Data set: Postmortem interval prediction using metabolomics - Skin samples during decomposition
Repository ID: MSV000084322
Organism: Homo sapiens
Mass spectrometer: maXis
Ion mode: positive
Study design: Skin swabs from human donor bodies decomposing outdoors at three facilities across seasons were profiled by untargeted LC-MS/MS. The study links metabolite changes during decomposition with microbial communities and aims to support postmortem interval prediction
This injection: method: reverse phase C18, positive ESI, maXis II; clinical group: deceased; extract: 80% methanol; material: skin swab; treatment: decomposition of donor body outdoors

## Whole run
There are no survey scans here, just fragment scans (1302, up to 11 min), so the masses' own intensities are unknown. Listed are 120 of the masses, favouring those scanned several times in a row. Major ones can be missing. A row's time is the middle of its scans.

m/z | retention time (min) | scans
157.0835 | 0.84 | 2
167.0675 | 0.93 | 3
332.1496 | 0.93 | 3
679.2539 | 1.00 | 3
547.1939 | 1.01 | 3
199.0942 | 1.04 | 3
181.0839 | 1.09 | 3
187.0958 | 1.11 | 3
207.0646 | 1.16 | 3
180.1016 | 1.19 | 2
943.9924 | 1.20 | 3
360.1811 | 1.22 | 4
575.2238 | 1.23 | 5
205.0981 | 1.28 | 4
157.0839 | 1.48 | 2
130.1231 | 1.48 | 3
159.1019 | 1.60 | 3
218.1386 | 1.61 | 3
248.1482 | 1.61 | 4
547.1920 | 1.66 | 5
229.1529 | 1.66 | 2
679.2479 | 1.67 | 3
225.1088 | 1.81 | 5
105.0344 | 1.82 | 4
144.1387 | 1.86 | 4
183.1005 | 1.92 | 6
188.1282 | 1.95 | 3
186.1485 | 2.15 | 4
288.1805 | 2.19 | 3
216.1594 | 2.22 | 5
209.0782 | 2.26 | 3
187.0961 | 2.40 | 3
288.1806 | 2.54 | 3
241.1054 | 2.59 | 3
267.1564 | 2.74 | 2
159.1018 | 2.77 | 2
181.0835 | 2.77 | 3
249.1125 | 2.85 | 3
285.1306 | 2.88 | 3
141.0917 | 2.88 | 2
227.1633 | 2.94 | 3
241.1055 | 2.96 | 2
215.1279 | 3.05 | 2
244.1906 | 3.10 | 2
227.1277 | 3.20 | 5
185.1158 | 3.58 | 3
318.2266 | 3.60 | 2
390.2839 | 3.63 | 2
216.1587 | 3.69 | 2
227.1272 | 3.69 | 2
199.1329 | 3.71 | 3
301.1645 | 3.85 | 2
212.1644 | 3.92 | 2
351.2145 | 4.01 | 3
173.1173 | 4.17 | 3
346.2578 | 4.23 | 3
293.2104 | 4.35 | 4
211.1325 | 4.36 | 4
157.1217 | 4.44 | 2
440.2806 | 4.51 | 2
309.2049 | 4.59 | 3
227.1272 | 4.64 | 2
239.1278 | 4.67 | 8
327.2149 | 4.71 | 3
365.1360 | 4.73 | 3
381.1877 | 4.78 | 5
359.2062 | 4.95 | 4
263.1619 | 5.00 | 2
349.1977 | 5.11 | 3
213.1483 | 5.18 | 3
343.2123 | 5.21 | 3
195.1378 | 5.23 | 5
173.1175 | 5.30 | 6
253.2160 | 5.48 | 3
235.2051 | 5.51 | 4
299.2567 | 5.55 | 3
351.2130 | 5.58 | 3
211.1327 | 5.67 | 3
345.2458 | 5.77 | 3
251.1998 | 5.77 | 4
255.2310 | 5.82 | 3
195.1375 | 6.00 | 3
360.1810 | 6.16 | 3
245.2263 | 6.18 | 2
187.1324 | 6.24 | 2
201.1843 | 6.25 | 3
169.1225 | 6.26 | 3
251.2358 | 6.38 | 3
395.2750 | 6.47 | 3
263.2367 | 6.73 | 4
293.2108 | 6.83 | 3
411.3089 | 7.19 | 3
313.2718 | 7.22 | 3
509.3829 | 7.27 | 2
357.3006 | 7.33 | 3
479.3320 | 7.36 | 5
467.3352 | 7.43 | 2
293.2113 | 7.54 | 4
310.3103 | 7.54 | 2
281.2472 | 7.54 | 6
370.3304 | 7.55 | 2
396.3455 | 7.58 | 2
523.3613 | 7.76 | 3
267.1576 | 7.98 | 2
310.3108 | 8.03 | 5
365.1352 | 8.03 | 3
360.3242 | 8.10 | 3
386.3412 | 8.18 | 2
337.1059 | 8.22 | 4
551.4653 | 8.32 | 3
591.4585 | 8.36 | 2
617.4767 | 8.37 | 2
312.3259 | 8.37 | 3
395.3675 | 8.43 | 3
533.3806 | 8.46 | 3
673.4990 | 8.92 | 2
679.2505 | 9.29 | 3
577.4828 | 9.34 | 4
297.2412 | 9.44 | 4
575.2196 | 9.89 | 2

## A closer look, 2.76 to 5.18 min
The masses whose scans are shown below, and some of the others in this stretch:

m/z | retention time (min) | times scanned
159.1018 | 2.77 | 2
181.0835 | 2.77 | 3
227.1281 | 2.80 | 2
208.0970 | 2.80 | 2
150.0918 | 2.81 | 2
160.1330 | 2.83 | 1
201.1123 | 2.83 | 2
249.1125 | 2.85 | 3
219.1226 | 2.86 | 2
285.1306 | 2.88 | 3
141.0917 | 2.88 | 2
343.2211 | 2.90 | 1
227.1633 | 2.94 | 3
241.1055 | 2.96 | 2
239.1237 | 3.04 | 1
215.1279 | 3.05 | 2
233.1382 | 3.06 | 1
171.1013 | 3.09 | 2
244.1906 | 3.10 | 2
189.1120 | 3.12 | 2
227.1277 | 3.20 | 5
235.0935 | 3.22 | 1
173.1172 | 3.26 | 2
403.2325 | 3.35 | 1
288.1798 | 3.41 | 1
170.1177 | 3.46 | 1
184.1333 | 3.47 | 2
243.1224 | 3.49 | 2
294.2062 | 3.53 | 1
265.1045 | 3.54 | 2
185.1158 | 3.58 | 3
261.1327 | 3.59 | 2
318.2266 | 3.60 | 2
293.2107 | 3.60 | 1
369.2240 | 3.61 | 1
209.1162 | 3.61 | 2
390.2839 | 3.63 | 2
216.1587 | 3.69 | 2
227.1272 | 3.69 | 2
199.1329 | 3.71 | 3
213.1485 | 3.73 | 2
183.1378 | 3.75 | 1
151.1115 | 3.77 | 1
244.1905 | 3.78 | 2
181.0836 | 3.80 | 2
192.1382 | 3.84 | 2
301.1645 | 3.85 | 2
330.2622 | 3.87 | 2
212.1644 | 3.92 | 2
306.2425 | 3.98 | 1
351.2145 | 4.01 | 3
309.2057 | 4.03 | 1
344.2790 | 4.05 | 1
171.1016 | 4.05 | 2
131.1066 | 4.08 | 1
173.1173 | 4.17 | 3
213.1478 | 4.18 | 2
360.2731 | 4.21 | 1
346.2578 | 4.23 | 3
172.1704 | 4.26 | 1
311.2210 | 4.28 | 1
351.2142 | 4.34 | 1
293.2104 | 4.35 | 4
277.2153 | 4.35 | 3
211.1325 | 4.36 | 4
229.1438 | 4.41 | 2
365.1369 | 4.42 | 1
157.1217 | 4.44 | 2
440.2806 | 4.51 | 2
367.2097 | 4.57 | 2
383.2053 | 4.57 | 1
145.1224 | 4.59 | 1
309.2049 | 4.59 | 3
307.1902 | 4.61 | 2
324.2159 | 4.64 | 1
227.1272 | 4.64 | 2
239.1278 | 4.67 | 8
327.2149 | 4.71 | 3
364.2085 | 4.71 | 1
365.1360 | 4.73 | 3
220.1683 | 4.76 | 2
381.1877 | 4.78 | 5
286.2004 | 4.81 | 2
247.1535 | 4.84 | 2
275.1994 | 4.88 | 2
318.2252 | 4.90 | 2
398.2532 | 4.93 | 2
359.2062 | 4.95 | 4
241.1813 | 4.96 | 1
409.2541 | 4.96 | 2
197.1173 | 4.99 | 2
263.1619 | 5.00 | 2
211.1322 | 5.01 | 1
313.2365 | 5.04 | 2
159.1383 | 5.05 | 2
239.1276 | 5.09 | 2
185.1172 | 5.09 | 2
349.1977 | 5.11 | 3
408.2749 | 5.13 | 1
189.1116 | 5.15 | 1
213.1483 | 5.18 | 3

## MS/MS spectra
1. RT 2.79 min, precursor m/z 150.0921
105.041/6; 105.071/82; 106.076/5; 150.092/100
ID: Ion formula C9H12NO+; adduct and structure open. Estimated probability 1.00. Likely class: Benzene and substituted derivatives.
Fragment ions: 105.071: C8H9+ | 150.092: C9H12NO+ precursor

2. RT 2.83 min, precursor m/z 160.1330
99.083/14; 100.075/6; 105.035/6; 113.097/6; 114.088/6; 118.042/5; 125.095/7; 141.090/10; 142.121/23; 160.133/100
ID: Ion formula probably C8H18NO2+.

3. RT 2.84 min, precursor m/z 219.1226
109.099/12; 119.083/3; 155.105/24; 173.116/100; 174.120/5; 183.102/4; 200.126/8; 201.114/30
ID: Ion C10H19O5+, likely [M+H]+ of C10H18O5; structure open. Estimated probability 0.98.
Fragment ions: 109.099: C8H13+ | 155.105: C9H15O2+ | 173.116: C9H17O3+ | 183.102: C10H15O3+ | 201.114: C10H17O4+
Possible structures for C10H18O5 [M+H]+ (probability): 2-Hydroxydecanedioic acid, O=C(O)CCCCCCCC(O)C(=O)O (0.29) | none of these (0.71)

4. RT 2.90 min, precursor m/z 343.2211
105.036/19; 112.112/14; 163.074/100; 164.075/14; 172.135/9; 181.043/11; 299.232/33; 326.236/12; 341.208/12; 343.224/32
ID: Mass differences fit CO2 to 299.232. Fragments with one fitting formula: 112.112 C7H14N+. Formula: undetermined. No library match.

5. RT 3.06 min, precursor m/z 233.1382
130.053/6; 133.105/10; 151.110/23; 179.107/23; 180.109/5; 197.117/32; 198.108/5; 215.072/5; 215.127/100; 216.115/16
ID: Ion formula probably C11H21O5+. Another ion of the same compound would help confirm this. Estimated probability 0.87.
Fragment ions: 179.107: C11H15O2+ | 197.117: C11H17O3+ | 215.127: C11H19O4+

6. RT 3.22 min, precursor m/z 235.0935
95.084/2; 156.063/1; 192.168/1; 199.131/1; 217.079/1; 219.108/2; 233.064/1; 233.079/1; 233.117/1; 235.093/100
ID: Ion formula probably C11H16NaO4+. This scan alone may not settle the call.

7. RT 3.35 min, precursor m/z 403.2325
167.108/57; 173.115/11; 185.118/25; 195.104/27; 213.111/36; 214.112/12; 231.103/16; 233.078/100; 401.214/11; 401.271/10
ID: Tentative formulas, best first: C21H31N4O4+, score 0.39. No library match.

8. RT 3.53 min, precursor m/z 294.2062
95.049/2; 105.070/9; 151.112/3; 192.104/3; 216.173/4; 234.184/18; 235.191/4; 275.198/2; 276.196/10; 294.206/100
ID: Ion formula probably C17H28NO3+. Estimated probability 0.81.
Fragment ions: 95.049: C6H7O+ | 105.070: C8H9+ | 151.112: C10H15O+ | 192.104: C11H14NO2+ | 234.184: C15H24NO+ | 276.196: C17H26NO2+ | 294.206: C17H28NO3+ precursor

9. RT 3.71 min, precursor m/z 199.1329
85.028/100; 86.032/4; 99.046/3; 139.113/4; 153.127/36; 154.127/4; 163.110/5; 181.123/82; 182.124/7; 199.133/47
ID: Ion formula C11H19O3+; adduct and structure open. Estimated probability 0.99.
Fragment ions: 85.028: C4H5O2+ | 153.127: C10H17O+ | 163.110: C11H15O+ | 181.123: C11H17O2+ | 199.133: C11H19O3+ precursor

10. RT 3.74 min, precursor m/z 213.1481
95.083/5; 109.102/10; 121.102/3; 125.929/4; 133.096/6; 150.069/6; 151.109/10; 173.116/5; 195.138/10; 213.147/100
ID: Ion formula probably C12H21O3+.

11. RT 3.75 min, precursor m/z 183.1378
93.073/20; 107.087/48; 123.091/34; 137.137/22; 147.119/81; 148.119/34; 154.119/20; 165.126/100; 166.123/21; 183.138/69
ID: Ion C11H19O2+, likely [M+H]+ of C11H18O2; structure open.

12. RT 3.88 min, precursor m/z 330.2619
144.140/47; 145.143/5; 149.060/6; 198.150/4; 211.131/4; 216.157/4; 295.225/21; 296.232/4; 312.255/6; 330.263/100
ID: Ion C18H36NO4+, likely [M+H]+ of C18H35NO4; structure open. Estimated probability 0.84.
Fragment ions: 144.140: C8H18NO+ | 149.060: C9H9O2+ | 198.150: C11H20NO2+ | 295.225: C18H31O3+ | 312.255: C18H34NO3+ | 330.263: C18H36NO4+ precursor

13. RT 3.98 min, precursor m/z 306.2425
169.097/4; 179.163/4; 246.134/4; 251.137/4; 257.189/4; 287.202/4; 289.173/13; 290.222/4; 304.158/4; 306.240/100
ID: Ion formula probably C19H32NO2+.

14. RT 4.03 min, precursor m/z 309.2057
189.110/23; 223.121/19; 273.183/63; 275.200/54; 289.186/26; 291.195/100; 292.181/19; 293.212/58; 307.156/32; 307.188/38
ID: Mass differences fit NH3 to 292.181, H2O to 291.195, 2 H2O to 273.183. Formula: undetermined. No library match.

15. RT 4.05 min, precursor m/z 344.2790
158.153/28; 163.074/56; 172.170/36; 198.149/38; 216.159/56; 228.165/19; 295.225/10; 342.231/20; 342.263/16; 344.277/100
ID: Ion formula probably C19H38NO4+. Estimated probability 0.81.
Fragment ions: 158.153: C9H20NO+ | 163.074: C10H11O2+ | 172.170: C10H22NO+ | 198.149: C11H20NO2+ | 216.159: C11H22NO3+ | 295.225: C18H31O3+ | 344.277: C19H38NO4+ precursor

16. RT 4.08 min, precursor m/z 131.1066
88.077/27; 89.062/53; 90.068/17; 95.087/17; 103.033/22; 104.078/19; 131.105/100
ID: Ion formula probably C7H15O2+.

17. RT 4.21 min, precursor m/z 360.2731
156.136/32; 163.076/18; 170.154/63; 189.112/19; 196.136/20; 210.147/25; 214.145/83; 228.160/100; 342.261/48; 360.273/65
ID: Ion C19H38NO5+, likely [M+H]+ of C19H37NO5; structure open. Estimated probability 0.70.
Fragment ions: 163.076: C10H11O2+ | 170.154: C10H20NO+ | 189.112: C9H17O4+ | 214.145: C11H20NO3+ | 228.160: C12H22NO3+ | 342.261: C19H36NO4+ | 360.273: C19H38NO5+ precursor

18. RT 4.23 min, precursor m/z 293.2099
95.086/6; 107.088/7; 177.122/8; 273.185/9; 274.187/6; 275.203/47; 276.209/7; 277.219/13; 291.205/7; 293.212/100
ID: Ion formula C18H29O3+; adduct and structure open. Estimated probability 0.97.
Fragment ions: 95.086: C7H11+ | 275.203: C18H27O2+ | 293.212: C18H29O3+ precursor

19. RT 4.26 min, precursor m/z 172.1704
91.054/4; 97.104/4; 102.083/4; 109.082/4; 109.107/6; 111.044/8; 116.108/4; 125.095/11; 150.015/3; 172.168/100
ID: Ion formula C10H22NO+; adduct and structure open. This scan alone may not settle the call.

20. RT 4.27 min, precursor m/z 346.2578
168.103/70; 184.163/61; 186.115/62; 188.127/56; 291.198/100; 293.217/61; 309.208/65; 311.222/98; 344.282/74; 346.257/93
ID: Ion formula probably C18H36NO5+. This scan alone may not settle the call. Estimated probability 0.76.
Fragment ions: 168.103: C9H14NO2+ | 186.115: C9H16NO3+ | 188.127: C9H18NO3+ | 311.222: C18H31O4+ | 346.257: C18H36NO5+ precursor

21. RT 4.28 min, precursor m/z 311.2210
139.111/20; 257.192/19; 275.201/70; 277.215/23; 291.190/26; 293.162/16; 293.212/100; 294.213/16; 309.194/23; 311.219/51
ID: Ion C18H31O4+, likely [M+H]+ of C18H30O4; structure open. Estimated probability 0.71.
Fragment ions: 139.111: C9H15O+ | 257.192: C18H25O+ | 275.201: C18H27O2+ | 293.212: C18H29O3+ | 311.219: C18H31O4+ precursor

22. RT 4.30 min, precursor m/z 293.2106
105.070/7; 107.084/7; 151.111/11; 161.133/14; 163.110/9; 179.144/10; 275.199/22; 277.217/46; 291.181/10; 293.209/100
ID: Ion formula probably C18H29O3+.

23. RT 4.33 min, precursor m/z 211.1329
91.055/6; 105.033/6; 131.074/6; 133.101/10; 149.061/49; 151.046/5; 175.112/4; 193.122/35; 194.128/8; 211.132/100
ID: Ion formula C12H19O3+; adduct and structure open. This scan alone may not settle the call. Estimated probability 0.96.
Fragment ions: 91.055: C7H7+ | 105.033: C7H5O+ | 133.101: C10H13+ | 149.061: C9H9O2+ | 175.112: C12H15O+ | 193.122: C12H17O2+ | 211.132: C12H19O3+ precursor

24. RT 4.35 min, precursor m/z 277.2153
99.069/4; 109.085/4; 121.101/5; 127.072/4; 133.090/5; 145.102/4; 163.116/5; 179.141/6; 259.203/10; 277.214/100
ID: Ion formula probably C18H29O2+.

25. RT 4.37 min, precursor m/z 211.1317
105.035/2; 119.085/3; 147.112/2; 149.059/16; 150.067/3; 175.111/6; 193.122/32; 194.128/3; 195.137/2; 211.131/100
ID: Ion formula C12H19O3+; adduct and structure open. Estimated probability 1.00.
Fragment ions: 105.035: C7H5O+ | 119.085: C9H11+ | 149.059: C9H9O2+ | 175.111: C12H15O+ | 193.122: C12H17O2+ | 211.131: C12H19O3+ precursor

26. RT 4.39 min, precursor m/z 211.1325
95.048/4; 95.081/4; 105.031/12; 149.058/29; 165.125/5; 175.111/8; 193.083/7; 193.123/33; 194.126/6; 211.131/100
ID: Ion formula C12H19O3+; adduct and structure open. This scan alone may not settle the call.

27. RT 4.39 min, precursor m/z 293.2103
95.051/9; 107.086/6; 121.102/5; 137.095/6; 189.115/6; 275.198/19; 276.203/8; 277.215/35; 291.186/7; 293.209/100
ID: Ion formula C18H29O3+; adduct and structure open.

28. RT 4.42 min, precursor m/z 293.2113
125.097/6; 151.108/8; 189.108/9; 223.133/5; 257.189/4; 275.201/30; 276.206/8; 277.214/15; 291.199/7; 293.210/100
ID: Ion formula probably C18H29O3+.

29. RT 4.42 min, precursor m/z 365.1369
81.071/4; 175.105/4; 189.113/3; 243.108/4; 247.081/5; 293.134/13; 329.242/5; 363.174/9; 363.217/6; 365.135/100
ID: Fragments with one fitting formula: 81.071 C6H9+. Formula: undetermined. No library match.

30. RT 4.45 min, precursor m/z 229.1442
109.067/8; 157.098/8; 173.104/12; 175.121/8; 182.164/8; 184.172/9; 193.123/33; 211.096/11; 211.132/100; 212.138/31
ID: Ion formula C12H21O4+; adduct and structure open. This scan alone may not settle the call. Estimated probability 0.96.
Fragment ions: 193.123: C12H17O2+ | 211.132: C12H19O3+

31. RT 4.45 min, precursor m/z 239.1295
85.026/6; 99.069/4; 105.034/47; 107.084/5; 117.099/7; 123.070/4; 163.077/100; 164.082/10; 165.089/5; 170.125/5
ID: Ion C13H19O4+, likely [M+H]+ of C13H18O4; structure open. Estimated probability 0.90. Likely class: Benzene and substituted derivatives. This scan alone may not settle the call.
Fragment ions: 105.034: C7H5O+ | 107.084: C8H11+ | 163.077: C10H11O2+
Possible structures for C13H18O4 [M+H]+ (probability): 1-(2-hydroxypropoxy)propan-2-yl benzoate, CC(O)COCC(C)OC(=O)c1ccccc1 (0.16) | 1-(1-hydroxypropan-2-yloxy)propan-2-yl benzoate, CC(CO)OCC(C)OC(=O)c1ccccc1 (0.07) | 2-(2-hydroxypropoxy)propyl benzoate, CC(O)COC(C)COC(=O)c1ccccc1 (0.07) | 3-(3-hydroxypropoxy)propyl benzoate, O=C(OCCCOCCCO)c1ccccc1 (0.05) | 2-(1-hydroxypropan-2-yloxy)propyl benzoate, CC(CO)OC(C)COC(=O)c1ccccc1 (0.04) | none of these (0.61)

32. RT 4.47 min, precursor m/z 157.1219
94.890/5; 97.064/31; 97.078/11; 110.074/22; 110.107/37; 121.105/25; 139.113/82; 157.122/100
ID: Ion C9H17O2+, likely [M+H]+ of C9H16O2; structure open. Estimated probability 0.82.
Fragment ions: 97.064: C6H9O+ | 139.113: C9H15O+ | 157.122: C9H17O2+ precursor
Possible structures for C9H16O2 [M+H]+ (probability): 7-propyloxepan-2-one, CCCC1CCCCC(=O)O1 (0.08) | -Nonanolactone, CCCCCC1CCC(=O)O1 (0.06) | ethyl 2-heptenoate, CCCCC=CC(=O)OCC (0.05) | none of these (0.81)

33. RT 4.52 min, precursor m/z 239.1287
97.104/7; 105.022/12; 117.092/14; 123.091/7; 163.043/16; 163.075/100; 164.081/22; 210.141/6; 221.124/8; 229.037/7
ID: Ion C13H19O4+, likely [M+H]+ of C13H18O4; structure open. This scan alone may not settle the call. Estimated probability 0.93.
Fragment ions: 117.092: C6H13O2+ | 163.075: C10H11O2+

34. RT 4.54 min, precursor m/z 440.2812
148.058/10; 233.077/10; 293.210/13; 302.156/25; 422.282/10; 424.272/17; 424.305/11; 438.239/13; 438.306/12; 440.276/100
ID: Formula: undetermined. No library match.

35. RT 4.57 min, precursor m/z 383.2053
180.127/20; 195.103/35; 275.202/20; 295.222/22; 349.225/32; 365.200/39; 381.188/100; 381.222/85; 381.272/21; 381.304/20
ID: Mass differences fit C8H13NO5 to 180.127. Formula: undetermined. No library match.

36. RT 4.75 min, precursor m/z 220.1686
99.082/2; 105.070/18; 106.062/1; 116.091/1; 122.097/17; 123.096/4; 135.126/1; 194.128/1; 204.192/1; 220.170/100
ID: Ion C14H22NO+, likely [M+H]+ of C14H21NO; structure open. Estimated probability 0.98.
Fragment ions: 99.082: C6H11O+ | 105.070: C8H9+ | 122.097: C8H12N+ | 220.170: C14H22NO+ precursor
Possible structures for C14H21NO [M+H]+ (probability): 3-methyl-N-(2-phenylethyl)pentanamide, CCC(C)CC(=O)NCCc1ccccc1 (0.13) | Phenylethylamide 219.2, CCCCCC(=O)NCCc1ccccc1 (0.09) | none of these (0.78)

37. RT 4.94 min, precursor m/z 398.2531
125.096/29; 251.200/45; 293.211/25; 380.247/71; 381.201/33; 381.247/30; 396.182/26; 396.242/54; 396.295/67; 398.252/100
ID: Formula: undetermined. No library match.

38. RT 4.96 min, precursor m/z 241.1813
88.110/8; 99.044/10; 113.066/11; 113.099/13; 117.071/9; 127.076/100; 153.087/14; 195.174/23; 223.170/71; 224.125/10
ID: Ion formula probably C14H25O3+. This scan alone may not settle the call. Estimated probability 0.88.
Fragment ions: 99.044: C5H7O2+ | 117.071: C9H9+ | 127.076: C7H11O2+ | 195.174: C13H23O+ | 223.170: C14H23O2+

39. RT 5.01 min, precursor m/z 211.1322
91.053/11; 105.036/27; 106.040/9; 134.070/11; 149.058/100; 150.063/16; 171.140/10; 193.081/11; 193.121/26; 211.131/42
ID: Ion formula probably C12H19O3+. Estimated probability 0.87.
Fragment ions: 91.053: C7H7+ | 149.058: C9H9O2+ | 193.121: C12H17O2+ | 211.131: C12H19O3+ precursor

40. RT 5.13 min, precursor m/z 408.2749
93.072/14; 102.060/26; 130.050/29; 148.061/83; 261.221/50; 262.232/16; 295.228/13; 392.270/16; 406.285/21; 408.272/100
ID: Ion formula C23H38NO5+; adduct and structure open. Estimated probability 0.95. Likely class: Carboxylic acids and derivatives.
Fragment ions: 130.050: C5H8NO3+ | 148.061: C5H10NO4+ | 261.221: C18H29O+ | 295.228: C18H31O3+ | 408.272: C23H38NO5+ precursor

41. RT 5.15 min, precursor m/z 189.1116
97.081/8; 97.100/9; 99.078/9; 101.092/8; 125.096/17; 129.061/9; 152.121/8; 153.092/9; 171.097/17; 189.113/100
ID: Ion C9H17O4+, likely [M+H]+ of C9H16O4; structure open.

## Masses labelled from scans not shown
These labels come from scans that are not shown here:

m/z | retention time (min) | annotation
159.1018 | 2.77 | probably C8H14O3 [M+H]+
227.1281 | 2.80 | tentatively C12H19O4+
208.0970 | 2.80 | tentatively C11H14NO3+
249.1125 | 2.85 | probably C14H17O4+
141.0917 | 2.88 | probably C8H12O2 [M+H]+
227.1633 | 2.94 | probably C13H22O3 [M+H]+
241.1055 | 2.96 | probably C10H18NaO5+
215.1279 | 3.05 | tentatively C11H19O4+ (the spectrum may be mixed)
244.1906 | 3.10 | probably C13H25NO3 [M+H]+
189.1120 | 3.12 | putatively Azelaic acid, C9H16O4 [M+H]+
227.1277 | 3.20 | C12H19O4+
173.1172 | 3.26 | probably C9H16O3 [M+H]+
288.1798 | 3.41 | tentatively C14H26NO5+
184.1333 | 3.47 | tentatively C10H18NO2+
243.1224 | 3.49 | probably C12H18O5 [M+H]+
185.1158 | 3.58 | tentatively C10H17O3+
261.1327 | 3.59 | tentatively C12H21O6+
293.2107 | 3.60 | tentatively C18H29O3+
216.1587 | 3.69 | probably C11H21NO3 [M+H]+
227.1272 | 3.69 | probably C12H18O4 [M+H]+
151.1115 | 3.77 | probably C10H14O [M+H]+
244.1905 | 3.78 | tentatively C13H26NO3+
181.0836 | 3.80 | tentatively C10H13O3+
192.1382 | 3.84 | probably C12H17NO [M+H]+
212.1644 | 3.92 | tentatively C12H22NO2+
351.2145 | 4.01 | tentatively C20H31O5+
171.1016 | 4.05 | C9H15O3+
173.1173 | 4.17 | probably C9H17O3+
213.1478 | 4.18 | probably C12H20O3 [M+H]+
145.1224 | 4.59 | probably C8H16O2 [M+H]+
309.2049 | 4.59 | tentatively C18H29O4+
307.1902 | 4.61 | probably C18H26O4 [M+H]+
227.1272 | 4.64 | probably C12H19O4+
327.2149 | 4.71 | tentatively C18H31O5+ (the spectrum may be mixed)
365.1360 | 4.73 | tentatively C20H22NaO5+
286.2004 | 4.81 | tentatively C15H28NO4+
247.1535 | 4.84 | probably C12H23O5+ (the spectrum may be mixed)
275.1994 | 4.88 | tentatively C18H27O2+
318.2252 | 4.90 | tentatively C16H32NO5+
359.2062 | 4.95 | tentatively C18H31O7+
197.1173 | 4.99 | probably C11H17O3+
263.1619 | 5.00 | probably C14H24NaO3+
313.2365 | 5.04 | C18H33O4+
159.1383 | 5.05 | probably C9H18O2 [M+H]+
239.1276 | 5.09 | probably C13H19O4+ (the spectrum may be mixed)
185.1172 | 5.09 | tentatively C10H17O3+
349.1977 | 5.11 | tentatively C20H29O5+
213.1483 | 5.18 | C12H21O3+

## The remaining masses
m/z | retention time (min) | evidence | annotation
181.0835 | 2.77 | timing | probably [M+Na]+ of the molecule that gives 159.1018 (C8H14O3)
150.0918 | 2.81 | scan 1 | C9H12NO+
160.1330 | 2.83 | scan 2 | tentatively C8H18NO2+
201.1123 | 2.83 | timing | probably [M+H-H2O]+ of the molecule that gives 219.1226 (C10H18O5)
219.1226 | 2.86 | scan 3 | probably C10H18O5 [M+H]+
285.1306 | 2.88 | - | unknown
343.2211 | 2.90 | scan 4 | unknown
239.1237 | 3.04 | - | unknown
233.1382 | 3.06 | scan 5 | tentatively C11H21O5+
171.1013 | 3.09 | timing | probably [M+H-H2O]+ of the molecule that gives 189.1120 (putatively Azelaic acid)
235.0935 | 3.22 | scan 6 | tentatively C11H16NaO4+
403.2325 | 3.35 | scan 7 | unknown
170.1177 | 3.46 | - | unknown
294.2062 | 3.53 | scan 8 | tentatively C17H28NO3+
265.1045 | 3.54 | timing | probably [M+Na]+ of the molecule that gives 243.1224 (C12H18O5)
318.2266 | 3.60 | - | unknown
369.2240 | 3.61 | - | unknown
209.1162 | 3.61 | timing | probably [M+H-H2O]+ of the molecule that gives 227.1272 (C12H18O4)
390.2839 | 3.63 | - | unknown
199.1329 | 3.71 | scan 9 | C11H19O3+
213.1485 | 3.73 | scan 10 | tentatively C12H21O3+
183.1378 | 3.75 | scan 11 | probably C11H18O2 [M+H]+
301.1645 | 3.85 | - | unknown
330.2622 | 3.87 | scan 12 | probably C18H35NO4 [M+H]+
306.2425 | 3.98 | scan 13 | tentatively C19H32NO2+
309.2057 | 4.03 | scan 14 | unknown
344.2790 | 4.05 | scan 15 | tentatively C19H38NO4+
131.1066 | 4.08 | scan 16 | tentatively C7H15O2+
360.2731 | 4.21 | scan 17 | probably C19H37NO5 [M+H]+
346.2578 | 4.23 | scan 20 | tentatively C18H36NO5+
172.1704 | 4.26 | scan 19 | probably C10H22NO+
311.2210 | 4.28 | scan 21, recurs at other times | probably C18H30O4 [M+H]+ (perhaps background, or a peak's tail)
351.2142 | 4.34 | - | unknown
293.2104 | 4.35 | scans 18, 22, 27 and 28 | C18H29O3+
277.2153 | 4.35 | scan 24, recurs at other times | tentatively C18H29O2+ (perhaps background, or a peak's tail)
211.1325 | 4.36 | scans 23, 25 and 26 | probably C12H19O3+
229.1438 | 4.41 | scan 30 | probably C12H21O4+
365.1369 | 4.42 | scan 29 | unknown
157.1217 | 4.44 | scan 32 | probably C9H16O2 [M+H]+
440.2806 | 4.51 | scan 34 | unknown
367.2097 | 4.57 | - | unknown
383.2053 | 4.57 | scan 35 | unknown
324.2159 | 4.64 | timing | probably [M+NH4]+ of the molecule that gives 307.1902 (C18H26O4)
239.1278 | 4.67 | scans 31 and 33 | probably C13H18O4 [M+H]+
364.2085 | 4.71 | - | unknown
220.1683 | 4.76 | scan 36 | probably C14H21NO [M+H]+
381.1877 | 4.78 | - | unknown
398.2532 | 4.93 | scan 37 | unknown
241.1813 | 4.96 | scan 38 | tentatively C14H25O3+
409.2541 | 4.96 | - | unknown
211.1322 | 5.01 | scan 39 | tentatively C12H19O3+
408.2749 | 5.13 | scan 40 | C23H38NO5+
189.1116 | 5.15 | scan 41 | probably C9H16O4 [M+H]+

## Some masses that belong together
- At 2.77 min, 2 masses probably come from one molecule, C8H14O3: 159.1018 [M+H]+ and 181.0835 [M+Na]+.
- At 2.86 min, 2 masses probably come from one molecule, C10H18O5: 219.1226 [M+H]+ and 201.1123 [M+H-H2O]+.
- At 3.12 min, 2 masses probably come from one molecule, putatively Azelaic acid (C9H16O4): 189.1120 [M+H]+ and 171.1013 [M+H-H2O]+.
- At 3.49 min, 2 masses probably come from one molecule, C12H18O5: 243.1224 [M+H]+ and 265.1045 [M+Na]+.
- At 3.69 min, 2 masses probably come from one molecule, C12H18O4: 227.1272 [M+H]+ and 209.1162 [M+H-H2O]+.
- At 4.61 min, 2 masses probably come from one molecule, C18H26O4: 307.1902 [M+H]+ and 324.2159 [M+NH4]+.